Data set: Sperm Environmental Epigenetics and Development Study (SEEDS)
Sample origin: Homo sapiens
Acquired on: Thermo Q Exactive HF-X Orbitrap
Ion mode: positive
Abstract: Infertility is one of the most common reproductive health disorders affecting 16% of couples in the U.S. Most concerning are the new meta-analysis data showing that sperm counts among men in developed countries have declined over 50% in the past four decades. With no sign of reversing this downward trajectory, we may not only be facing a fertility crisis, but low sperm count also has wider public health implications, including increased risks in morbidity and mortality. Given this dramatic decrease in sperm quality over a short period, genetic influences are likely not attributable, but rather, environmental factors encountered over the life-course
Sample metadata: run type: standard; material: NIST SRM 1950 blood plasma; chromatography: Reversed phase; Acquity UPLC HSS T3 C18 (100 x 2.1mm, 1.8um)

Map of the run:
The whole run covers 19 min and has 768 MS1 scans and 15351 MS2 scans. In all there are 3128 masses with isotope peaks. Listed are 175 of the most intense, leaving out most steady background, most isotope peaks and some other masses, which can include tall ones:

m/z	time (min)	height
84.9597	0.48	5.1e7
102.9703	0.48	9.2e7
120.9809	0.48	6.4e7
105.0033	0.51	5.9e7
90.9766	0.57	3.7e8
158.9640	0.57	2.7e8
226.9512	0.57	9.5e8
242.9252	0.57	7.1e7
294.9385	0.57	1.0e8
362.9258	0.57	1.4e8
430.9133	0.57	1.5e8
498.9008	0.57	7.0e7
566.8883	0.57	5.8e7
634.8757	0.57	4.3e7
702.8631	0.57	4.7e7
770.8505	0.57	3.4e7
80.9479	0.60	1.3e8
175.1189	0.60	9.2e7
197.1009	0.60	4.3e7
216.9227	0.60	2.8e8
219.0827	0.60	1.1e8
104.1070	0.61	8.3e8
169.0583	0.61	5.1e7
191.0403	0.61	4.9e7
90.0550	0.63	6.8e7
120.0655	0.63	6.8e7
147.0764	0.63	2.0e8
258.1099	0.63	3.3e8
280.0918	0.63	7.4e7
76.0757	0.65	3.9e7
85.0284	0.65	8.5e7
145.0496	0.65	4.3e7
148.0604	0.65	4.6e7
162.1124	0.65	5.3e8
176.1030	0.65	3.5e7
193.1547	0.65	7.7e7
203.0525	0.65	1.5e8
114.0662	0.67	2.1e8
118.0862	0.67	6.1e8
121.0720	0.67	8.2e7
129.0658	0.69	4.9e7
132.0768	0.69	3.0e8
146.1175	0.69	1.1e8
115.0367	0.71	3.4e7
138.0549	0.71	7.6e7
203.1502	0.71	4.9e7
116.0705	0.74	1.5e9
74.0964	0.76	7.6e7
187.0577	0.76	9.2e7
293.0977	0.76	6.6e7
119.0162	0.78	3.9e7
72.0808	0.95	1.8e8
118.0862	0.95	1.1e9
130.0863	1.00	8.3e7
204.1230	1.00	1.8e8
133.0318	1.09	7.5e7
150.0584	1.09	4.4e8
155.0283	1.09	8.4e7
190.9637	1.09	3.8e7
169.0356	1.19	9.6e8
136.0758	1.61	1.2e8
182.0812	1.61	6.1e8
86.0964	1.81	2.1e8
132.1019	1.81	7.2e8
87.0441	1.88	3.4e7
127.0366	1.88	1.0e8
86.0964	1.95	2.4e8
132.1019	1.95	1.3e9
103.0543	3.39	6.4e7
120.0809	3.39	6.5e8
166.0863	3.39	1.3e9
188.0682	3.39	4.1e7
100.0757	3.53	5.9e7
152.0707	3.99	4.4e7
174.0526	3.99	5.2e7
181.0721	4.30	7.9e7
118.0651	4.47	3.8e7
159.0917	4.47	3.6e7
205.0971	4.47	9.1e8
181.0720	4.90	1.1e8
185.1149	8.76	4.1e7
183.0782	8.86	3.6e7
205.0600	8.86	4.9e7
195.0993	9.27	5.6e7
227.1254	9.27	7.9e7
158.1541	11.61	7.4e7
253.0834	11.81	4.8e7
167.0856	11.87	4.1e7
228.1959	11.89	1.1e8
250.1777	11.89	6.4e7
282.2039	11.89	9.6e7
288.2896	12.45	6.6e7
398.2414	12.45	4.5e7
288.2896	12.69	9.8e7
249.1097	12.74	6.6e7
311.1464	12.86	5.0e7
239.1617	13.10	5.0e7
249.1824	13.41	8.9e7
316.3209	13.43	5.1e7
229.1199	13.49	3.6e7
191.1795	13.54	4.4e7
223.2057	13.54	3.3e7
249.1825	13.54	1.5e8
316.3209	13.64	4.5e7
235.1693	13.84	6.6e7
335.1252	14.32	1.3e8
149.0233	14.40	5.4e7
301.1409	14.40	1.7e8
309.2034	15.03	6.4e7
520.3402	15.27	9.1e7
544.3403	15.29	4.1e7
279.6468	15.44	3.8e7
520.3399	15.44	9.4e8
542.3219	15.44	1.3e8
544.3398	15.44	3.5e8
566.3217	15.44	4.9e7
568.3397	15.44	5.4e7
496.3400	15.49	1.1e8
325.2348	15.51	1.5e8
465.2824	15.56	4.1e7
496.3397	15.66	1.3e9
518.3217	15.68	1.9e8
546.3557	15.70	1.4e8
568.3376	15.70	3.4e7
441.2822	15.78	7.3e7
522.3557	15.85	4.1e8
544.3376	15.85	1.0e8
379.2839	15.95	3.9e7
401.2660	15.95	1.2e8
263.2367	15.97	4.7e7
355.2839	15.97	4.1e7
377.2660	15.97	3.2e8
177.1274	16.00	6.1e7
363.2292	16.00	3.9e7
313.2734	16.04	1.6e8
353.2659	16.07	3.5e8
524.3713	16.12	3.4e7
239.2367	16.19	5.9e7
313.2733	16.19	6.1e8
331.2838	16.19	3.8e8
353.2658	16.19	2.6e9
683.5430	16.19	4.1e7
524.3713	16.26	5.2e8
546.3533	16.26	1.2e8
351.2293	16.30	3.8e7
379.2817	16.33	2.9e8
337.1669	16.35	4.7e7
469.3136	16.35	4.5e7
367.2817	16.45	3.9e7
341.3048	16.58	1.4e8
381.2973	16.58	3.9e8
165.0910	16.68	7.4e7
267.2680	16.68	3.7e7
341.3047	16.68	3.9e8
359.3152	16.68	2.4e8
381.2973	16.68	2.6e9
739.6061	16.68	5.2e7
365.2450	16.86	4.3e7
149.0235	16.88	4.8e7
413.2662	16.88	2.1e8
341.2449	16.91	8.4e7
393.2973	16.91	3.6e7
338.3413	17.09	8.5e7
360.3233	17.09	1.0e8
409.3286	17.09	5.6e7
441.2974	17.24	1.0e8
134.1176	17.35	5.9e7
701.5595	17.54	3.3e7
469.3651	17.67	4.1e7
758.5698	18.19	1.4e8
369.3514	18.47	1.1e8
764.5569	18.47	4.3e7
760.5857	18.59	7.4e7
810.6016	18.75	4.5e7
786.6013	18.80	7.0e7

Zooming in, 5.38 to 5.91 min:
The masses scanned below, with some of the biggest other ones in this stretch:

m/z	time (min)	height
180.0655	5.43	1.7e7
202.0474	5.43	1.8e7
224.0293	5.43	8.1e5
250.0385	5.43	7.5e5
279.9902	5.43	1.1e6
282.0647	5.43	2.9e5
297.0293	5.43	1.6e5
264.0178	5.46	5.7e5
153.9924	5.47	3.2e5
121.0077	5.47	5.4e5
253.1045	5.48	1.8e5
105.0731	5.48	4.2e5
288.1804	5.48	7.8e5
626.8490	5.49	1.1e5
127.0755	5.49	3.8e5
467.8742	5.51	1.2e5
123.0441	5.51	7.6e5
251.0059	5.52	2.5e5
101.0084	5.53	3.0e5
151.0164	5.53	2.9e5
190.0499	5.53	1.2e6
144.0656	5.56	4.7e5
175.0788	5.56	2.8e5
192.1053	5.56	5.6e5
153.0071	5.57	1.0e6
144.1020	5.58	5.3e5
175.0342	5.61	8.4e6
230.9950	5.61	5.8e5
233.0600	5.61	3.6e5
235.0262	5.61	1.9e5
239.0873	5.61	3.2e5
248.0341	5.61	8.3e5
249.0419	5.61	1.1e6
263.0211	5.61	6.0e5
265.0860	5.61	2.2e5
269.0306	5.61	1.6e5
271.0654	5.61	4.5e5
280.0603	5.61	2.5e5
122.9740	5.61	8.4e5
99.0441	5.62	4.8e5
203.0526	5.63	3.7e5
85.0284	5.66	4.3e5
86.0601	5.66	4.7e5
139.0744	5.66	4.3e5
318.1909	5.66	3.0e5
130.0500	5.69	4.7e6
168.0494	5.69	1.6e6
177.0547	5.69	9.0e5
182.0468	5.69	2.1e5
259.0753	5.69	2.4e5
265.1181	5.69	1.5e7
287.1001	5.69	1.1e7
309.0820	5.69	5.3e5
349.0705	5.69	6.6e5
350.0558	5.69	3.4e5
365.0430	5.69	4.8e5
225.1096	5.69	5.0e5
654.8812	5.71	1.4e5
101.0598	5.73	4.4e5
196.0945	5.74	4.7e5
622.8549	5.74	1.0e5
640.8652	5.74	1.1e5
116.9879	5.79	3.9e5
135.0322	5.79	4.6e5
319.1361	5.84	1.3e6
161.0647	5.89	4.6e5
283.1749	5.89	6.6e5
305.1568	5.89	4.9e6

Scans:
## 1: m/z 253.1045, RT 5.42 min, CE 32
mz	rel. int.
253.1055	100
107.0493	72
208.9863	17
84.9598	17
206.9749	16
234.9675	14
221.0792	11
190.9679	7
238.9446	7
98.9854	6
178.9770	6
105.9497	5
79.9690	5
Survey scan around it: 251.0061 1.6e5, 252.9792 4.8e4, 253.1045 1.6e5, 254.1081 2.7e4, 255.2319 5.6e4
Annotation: Likely inorganic or metal-containing ion. This scan alone may not settle the call.

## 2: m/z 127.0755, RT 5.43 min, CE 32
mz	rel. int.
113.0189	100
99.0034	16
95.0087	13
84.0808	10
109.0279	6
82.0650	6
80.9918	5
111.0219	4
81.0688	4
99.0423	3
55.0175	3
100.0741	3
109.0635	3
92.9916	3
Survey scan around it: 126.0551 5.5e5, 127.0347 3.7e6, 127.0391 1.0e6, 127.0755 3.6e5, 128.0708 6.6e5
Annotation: Fragments with one fitting formula: 82.0650 C5H8N+. The spectrum may be mixed.

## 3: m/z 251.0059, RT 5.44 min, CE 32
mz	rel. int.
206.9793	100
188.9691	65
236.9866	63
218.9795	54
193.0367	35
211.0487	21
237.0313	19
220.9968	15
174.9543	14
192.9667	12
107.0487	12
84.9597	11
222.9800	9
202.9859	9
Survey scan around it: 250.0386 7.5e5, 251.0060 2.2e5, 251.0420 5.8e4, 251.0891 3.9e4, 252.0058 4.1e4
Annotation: Likely inorganic or metal-containing ion.

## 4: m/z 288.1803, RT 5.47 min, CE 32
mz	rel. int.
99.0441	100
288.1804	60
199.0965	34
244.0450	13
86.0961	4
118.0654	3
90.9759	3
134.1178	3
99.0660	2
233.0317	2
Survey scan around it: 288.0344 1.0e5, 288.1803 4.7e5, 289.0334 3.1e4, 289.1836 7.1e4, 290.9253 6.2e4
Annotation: Best ion formula, uncertain: C14H26NO5+.
Annotated peaks: m/z 86.0961 C5H12N+ | m/z 99.0441 C5H7O2+ | m/z 199.0965 C10H15O4+ | m/z 288.1804 precursor

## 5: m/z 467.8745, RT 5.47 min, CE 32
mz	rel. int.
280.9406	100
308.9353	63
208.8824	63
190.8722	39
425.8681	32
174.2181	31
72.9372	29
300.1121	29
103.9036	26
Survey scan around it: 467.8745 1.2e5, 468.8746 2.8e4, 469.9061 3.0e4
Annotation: Likely inorganic or metal-containing ion.

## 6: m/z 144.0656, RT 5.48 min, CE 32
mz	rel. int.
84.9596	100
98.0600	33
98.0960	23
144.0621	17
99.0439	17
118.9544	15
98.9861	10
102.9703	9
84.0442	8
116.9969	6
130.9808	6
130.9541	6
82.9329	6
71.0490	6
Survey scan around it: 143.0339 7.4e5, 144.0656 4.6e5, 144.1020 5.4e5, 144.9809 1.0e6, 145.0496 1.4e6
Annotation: Best ion formula, uncertain: C6H10NO3+. This ion alone may not settle the call. The spectrum may be mixed.

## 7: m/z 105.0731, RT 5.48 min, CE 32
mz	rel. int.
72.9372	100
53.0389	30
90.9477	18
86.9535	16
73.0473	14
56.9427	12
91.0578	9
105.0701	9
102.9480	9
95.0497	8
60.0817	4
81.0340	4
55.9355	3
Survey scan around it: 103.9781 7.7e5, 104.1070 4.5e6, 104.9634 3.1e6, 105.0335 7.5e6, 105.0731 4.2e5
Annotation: Unassigned. The spectrum may be mixed.

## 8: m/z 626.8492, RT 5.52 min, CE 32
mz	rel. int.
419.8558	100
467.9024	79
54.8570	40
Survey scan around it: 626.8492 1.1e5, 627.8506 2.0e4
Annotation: Likely inorganic or metal-containing ion. This scan alone may not settle the call.

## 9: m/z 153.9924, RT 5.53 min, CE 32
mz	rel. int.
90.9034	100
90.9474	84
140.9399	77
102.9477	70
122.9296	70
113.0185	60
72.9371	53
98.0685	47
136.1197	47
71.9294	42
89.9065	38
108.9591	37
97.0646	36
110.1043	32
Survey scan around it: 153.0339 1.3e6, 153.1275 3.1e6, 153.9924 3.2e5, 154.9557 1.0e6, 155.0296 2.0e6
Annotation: Likely inorganic or metal-containing ion. The spectrum may be mixed.

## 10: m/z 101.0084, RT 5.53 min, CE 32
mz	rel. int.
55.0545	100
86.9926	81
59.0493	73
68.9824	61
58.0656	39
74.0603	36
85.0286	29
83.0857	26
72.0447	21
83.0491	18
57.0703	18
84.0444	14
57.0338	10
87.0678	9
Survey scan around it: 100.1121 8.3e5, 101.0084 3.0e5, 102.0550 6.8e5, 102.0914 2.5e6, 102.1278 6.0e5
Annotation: Precursor loses CH4O to 68.9824. The spectrum may be mixed.

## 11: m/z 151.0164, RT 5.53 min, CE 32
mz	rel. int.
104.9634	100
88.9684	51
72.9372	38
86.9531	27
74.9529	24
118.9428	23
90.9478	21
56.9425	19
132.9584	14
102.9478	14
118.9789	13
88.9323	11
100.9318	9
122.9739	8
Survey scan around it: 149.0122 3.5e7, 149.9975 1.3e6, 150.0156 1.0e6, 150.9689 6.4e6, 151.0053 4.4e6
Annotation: Likely inorganic or metal-containing ion. The spectrum may be mixed.

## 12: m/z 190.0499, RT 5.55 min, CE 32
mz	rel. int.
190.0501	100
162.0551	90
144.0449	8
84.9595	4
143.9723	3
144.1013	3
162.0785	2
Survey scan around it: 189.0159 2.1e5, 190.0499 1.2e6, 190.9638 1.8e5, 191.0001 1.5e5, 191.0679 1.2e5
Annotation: Likely formula C10H7NO3 ([M+H]+, ion C10H8NO3+).
Annotated peaks: m/z 144.0449 C9H6NO+ | m/z 162.0551 C9H8NO2+ | m/z 190.0501 precursor
Candidates for C10H7NO3 [M+H]+, with the chance of each: 23% Kynurenic acid, O=C(O)c1cc(=O)c2ccccc2[nH]1 | 6% 8-hydroxy-2-quinolinecarboxylic acid, O=C(O)c1ccc2cccc(O)c2n1 | 71% none of these

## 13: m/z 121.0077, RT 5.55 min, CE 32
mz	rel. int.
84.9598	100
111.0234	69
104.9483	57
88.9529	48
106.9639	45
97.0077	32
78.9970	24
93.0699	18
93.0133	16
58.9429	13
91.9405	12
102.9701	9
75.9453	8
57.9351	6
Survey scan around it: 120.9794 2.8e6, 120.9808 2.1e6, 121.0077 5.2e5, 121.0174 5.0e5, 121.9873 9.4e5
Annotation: Likely inorganic or metal-containing ion. The spectrum may be mixed.

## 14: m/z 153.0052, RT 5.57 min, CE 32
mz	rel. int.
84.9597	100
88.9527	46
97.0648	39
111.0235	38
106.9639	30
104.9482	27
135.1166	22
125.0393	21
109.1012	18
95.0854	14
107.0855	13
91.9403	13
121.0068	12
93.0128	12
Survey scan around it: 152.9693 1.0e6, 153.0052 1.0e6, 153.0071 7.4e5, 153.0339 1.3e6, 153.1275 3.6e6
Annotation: Precursor loses C2H6O to 106.9639. The spectrum may be mixed.

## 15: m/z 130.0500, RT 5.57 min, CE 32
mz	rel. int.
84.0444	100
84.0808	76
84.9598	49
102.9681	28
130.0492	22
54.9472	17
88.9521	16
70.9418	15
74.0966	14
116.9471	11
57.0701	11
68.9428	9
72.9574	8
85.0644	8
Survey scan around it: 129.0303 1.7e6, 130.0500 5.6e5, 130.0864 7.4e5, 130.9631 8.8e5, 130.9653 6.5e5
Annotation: Likely glutamic acid, NC(CCC(=O)O)C(=O)O (C5H9NO4, [M+H-H2O]+). The spectrum may be mixed.

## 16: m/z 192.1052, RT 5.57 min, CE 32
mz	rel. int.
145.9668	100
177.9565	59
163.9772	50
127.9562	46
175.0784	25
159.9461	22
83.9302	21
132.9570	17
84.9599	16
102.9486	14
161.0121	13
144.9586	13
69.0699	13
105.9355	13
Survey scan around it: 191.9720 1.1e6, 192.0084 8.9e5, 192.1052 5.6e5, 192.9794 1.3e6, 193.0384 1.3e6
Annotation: Best ion formula, uncertain: C8H18NO2S+. This spectrum alone may not be enough to confirm it. Much of the strong signal is not assigned to this ion. The spectrum may be mixed.

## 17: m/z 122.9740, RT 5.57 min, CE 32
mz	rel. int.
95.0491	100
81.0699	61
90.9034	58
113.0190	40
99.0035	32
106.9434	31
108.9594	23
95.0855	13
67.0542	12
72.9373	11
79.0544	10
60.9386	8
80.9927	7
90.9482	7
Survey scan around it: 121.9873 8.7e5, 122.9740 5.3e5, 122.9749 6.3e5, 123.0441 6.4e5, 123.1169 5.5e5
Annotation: Unknown. The spectrum may be mixed.

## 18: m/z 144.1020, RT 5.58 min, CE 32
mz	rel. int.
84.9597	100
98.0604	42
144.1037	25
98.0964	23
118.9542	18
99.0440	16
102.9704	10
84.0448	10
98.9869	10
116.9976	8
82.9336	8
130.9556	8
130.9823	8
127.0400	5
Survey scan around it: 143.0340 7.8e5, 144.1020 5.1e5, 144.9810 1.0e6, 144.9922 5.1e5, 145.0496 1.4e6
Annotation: Ion formula C7H14NO2+; adduct and structure open. The spectrum may be mixed.

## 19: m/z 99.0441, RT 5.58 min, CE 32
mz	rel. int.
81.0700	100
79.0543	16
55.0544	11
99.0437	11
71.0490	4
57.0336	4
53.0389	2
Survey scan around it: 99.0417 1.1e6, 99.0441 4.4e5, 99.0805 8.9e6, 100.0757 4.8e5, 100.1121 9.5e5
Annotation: Best ion formula, uncertain: C5H7O2+. This scan alone may not settle the call. The spectrum may be mixed.

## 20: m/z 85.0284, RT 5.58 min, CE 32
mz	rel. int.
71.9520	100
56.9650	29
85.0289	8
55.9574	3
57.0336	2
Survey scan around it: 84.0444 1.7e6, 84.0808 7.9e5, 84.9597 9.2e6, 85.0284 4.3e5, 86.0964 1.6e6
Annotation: Best ion formula, uncertain: C4H5O2+. This ion alone may not settle the call. The spectrum may be mixed.

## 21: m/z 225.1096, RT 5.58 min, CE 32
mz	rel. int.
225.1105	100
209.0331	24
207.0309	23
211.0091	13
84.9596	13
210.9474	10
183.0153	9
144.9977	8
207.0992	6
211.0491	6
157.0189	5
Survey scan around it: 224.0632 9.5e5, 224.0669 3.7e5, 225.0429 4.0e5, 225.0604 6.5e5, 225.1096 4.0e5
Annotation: Best ion formula, uncertain: C10H18NaO4+. This spectrum alone may not be enough to confirm it. The spectrum may be mixed.

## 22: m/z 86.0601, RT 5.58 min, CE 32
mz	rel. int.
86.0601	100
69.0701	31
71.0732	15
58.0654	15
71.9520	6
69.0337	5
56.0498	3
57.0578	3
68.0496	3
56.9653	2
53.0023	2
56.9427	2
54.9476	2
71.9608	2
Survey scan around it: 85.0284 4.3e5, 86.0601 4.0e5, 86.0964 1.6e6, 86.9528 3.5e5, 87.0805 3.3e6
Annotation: Likely formula C4H7NO ([M+H]+, ion C4H8NO+). The spectrum may be mixed.

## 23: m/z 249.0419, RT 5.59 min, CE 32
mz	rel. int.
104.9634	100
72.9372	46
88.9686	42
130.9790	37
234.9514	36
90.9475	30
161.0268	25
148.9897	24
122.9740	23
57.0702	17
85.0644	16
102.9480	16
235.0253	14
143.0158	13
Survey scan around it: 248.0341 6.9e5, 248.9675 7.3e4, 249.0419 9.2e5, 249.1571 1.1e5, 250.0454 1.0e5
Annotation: Likely inorganic or metal-containing ion.

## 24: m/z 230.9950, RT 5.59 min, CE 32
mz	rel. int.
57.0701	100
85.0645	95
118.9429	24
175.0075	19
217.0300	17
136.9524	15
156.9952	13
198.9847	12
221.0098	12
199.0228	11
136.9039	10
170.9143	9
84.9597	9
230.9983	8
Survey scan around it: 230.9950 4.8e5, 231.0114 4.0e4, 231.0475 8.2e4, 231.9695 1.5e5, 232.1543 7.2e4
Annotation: Precursor loses C2H2O3 to 156.9952.

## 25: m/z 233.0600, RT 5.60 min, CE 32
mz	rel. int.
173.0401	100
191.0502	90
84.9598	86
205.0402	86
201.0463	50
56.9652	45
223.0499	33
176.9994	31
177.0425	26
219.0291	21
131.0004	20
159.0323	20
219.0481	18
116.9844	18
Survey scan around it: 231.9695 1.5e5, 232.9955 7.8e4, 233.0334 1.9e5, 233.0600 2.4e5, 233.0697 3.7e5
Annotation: Precursor loses C2H2O to 191.0502, C2H4O2 to 173.0401. The spectrum may be mixed.

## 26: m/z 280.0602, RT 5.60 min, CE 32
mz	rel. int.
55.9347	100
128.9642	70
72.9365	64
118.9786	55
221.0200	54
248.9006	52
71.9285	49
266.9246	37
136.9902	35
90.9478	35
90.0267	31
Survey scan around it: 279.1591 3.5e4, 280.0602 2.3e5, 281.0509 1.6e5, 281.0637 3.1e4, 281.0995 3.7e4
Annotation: Likely inorganic or metal-containing ion.

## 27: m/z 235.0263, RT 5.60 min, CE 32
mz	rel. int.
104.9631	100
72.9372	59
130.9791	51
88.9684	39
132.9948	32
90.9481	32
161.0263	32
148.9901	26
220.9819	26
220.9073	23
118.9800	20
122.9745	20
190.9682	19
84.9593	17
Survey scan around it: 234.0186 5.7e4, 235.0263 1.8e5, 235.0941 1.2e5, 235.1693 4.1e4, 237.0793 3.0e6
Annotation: Likely inorganic or metal-containing ion. The spectrum may be mixed.

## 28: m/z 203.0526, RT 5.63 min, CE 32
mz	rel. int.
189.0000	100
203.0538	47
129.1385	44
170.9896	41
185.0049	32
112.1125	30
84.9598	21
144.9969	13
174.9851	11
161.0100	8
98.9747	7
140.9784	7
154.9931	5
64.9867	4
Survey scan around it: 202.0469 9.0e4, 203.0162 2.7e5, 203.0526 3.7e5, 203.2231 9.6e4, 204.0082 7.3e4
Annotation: No confident match or formula. The spectrum may be mixed.

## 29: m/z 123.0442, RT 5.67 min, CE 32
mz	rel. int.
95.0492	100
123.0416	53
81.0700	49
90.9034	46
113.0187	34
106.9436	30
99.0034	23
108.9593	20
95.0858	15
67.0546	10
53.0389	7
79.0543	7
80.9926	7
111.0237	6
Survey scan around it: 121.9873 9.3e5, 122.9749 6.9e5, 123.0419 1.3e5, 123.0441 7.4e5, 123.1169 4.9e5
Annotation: Precursor loses CO to 95.0492. Fragments with one fitting formula: 95.0492 C6H7O+, 79.0543 C6H7+, 67.0546 C5H7+, 53.0389 C4H5+. The spectrum may be mixed.

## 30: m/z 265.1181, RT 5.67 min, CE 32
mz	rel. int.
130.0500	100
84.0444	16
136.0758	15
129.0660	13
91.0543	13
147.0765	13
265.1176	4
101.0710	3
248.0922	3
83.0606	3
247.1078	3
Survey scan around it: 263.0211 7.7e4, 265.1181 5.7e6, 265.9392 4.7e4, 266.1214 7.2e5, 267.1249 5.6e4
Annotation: [M+H]+ of Phenylacetylglutamine (C13H16N2O4); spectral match. NC(=O)CCC(NC(=O)Cc1ccccc1)C(=O)O. Belongs to Carboxylic acids and derivatives.
Annotated peaks: m/z 83.0606 C4H7N2+ | m/z 84.0444 C4H6NO+ | m/z 91.0543 C7H7+ benzyl/tropylium | m/z 101.0710 C4H9N2O+ | m/z 129.0660 C5H9N2O2+ | m/z 130.0500 C5H8NO3+ | m/z 136.0758 C8H10NO+ | m/z 147.0765 C5H11N2O3+ | m/z 247.1078 C13H15N2O3+ | m/z 248.0922 C13H14NO4+ | m/z 265.1176 precursor

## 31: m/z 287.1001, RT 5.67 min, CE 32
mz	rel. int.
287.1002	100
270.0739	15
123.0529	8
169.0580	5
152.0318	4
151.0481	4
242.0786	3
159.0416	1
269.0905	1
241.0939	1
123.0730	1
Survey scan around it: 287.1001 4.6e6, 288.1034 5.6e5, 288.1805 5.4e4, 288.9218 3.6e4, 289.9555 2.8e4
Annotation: Comes out with scan 30, and the two masses fit one molecule, C13H16N2O4, as [M+H]+ there and [M+Na]+ here. Phenylacetylglutamine, C13H16N2O4, [M+Na]+, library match (level 2). SMILES NC(=O)CCC(NC(=O)Cc1ccccc1)C(=O)O. Compound class: Organic acids and derivatives / Carboxylic acids and derivatives.
Annotated peaks: m/z 123.0529 C4H8N2NaO+ | m/z 151.0481 C5H8N2NaO2+ | m/z 152.0318 C5H7NNaO3+ | m/z 169.0580 C5H10N2NaO3+ | m/z 270.0739 C13H13NNaO4+ | m/z 287.1002 precursor

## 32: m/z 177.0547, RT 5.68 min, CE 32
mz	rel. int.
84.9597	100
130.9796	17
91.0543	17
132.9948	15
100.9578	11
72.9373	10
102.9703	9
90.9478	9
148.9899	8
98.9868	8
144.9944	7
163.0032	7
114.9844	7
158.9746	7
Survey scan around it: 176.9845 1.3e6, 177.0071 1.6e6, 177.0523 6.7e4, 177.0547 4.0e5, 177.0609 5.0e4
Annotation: Probably not a sample metabolite as such: calcium adduct ion, CaC5H12N3Na+. The spectrum may be mixed.

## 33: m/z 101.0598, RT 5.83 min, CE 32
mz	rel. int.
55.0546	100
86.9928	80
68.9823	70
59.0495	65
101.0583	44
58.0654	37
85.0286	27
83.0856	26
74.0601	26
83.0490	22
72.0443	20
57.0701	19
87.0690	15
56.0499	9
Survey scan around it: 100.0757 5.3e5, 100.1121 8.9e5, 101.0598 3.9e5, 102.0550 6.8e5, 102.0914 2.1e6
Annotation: [M+H]+ of C5H8O2; best candidate, uncertain: Acetylacetone, CC(=O)CC(C)=O. The spectrum may be mixed.

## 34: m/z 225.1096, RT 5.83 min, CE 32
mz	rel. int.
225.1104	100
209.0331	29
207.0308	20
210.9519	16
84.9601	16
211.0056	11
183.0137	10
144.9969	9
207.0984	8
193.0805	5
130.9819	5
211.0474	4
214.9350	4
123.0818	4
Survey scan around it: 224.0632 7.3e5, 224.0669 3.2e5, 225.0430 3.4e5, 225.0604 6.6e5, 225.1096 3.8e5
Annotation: Best ion formula, uncertain: C10H18NaO4+. This spectrum alone may not be enough to confirm it. The spectrum may be mixed.

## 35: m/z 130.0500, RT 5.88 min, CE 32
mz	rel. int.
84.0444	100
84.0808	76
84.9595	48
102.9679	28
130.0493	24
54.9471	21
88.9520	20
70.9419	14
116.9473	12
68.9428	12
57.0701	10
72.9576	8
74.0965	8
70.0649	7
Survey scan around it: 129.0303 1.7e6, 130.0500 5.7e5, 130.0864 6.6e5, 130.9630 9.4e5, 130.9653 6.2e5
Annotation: This mass peaks at the same time as that of scan 30, which has this ion among its fragments, so it may be a piece formed before the scan. Going by this scan only: Likely glutamic acid, NC(CCC(=O)O)C(=O)O (C5H9NO4, [M+H-H2O]+). The spectrum may be mixed.

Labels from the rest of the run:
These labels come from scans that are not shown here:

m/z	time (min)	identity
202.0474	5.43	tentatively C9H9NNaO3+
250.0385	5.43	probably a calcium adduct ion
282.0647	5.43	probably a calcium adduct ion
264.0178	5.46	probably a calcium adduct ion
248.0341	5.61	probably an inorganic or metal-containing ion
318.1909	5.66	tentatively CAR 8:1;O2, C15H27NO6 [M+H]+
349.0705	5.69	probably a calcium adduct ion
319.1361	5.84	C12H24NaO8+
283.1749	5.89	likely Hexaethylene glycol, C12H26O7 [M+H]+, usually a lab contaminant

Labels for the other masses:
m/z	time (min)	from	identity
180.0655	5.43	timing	probably [M+H]+ of the molecule that gives 202.0474 (tentatively C9H9NO3)
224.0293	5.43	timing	probably [M+2Na-H]+ of the molecule that gives 202.0474 (tentatively C9H9NO3)
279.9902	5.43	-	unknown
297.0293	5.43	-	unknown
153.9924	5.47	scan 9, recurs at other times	probably an inorganic or metal-containing ion (perhaps background, or a peak's tail)
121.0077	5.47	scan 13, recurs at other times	probably an inorganic or metal-containing ion (perhaps background, or a peak's tail)
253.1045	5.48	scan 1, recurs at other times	probably an inorganic or metal-containing ion (perhaps background, or a peak's tail)
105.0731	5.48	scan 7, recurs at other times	unknown (perhaps background, or a peak's tail)
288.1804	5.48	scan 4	tentatively C14H26NO5+
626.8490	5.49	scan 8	probably an inorganic or metal-containing ion
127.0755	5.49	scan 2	unknown
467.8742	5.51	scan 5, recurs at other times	probably an inorganic or metal-containing ion (perhaps background, or a peak's tail)
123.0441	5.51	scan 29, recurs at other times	unknown (perhaps background, or a peak's tail)
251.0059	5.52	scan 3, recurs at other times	probably an inorganic or metal-containing ion (perhaps background, or a peak's tail)
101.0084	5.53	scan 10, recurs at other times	unknown (perhaps background, or a peak's tail)
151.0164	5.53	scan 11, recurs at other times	probably an inorganic or metal-containing ion (perhaps background, or a peak's tail)
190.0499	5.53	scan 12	probably C10H7NO3 [M+H]+
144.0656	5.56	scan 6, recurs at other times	tentatively C6H10NO3+ (the spectrum may be mixed) (perhaps background, or a peak's tail)
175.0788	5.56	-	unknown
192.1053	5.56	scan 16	tentatively C8H18NO2S+ (the spectrum may be mixed)
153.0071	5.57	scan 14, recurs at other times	unknown (perhaps background, or a peak's tail)
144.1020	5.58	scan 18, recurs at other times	probably C7H14NO2+ (the spectrum may be mixed) (perhaps background, or a peak's tail)
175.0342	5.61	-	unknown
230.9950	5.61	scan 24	unknown
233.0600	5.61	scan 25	unknown
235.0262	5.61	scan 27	probably an inorganic or metal-containing ion
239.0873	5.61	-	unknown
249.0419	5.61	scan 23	probably an inorganic or metal-containing ion
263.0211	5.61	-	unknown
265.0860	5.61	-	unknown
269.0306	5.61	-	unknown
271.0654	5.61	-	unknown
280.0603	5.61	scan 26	probably an inorganic or metal-containing ion
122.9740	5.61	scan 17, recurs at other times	unknown (perhaps background, or a peak's tail)
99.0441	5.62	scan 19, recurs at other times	tentatively C5H7O2+ (the spectrum may be mixed) (perhaps background, or a peak's tail)
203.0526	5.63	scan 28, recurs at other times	unknown (perhaps background, or a peak's tail)
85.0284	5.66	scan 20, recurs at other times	tentatively C4H5O2+ (the spectrum may be mixed) (perhaps background, or a peak's tail)
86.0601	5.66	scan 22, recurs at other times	probably C4H7NO [M+H]+ (the spectrum may be mixed) (perhaps background, or a peak's tail)
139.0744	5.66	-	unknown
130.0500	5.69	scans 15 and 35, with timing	likely glutamic acid, C5H9NO4 [M+H-H2O]+ (the spectrum may be mixed), though it may just be an in-source fragment of the molecule that gives 265.1181 (putatively Phenylacetylglutamine)
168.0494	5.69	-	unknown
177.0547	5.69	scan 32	probably a calcium adduct ion
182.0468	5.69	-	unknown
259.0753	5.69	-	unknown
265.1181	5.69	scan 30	putatively Phenylacetylglutamine, C13H16N2O4 [M+H]+
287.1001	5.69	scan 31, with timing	probably [M+Na]+ of the molecule that gives 265.1181 (putatively Phenylacetylglutamine)
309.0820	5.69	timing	probably [M+2Na-H]+ of the molecule that gives 265.1181 (putatively Phenylacetylglutamine)
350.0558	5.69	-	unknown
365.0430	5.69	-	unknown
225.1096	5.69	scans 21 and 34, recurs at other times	tentatively C10H18NaO4+ (the spectrum may be mixed) (perhaps background, or a peak's tail)
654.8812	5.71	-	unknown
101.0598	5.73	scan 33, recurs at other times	tentatively Acetylacetone, C5H8O2 [M+H]+ (the spectrum may be mixed) (perhaps background, or a peak's tail)
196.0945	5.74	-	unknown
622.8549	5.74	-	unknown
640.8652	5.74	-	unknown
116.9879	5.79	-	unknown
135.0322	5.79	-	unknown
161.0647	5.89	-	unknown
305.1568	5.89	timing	probably [M+Na]+ of the molecule that gives 283.1749 (likely Hexaethylene glycol), usually a lab contaminant

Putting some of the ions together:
- At 5.43 min, 3 masses probably come from one molecule, C9H9NO3: 202.0474 [M+Na]+, 180.0655 [M+H]+ and 224.0293 [M+2Na-H]+.
- At 5.69 min, 3 masses probably come from one molecule, putatively Phenylacetylglutamine (C13H16N2O4): 265.1181 [M+H]+, 287.1001 [M+Na]+ and 309.0820 [M+2Na-H]+.
- At 5.89 min, 2 masses probably come from one molecule, likely Hexaethylene glycol (C12H26O7), usually a lab contaminant: 283.1749 [M+H]+ and 305.1568 [M+Na]+.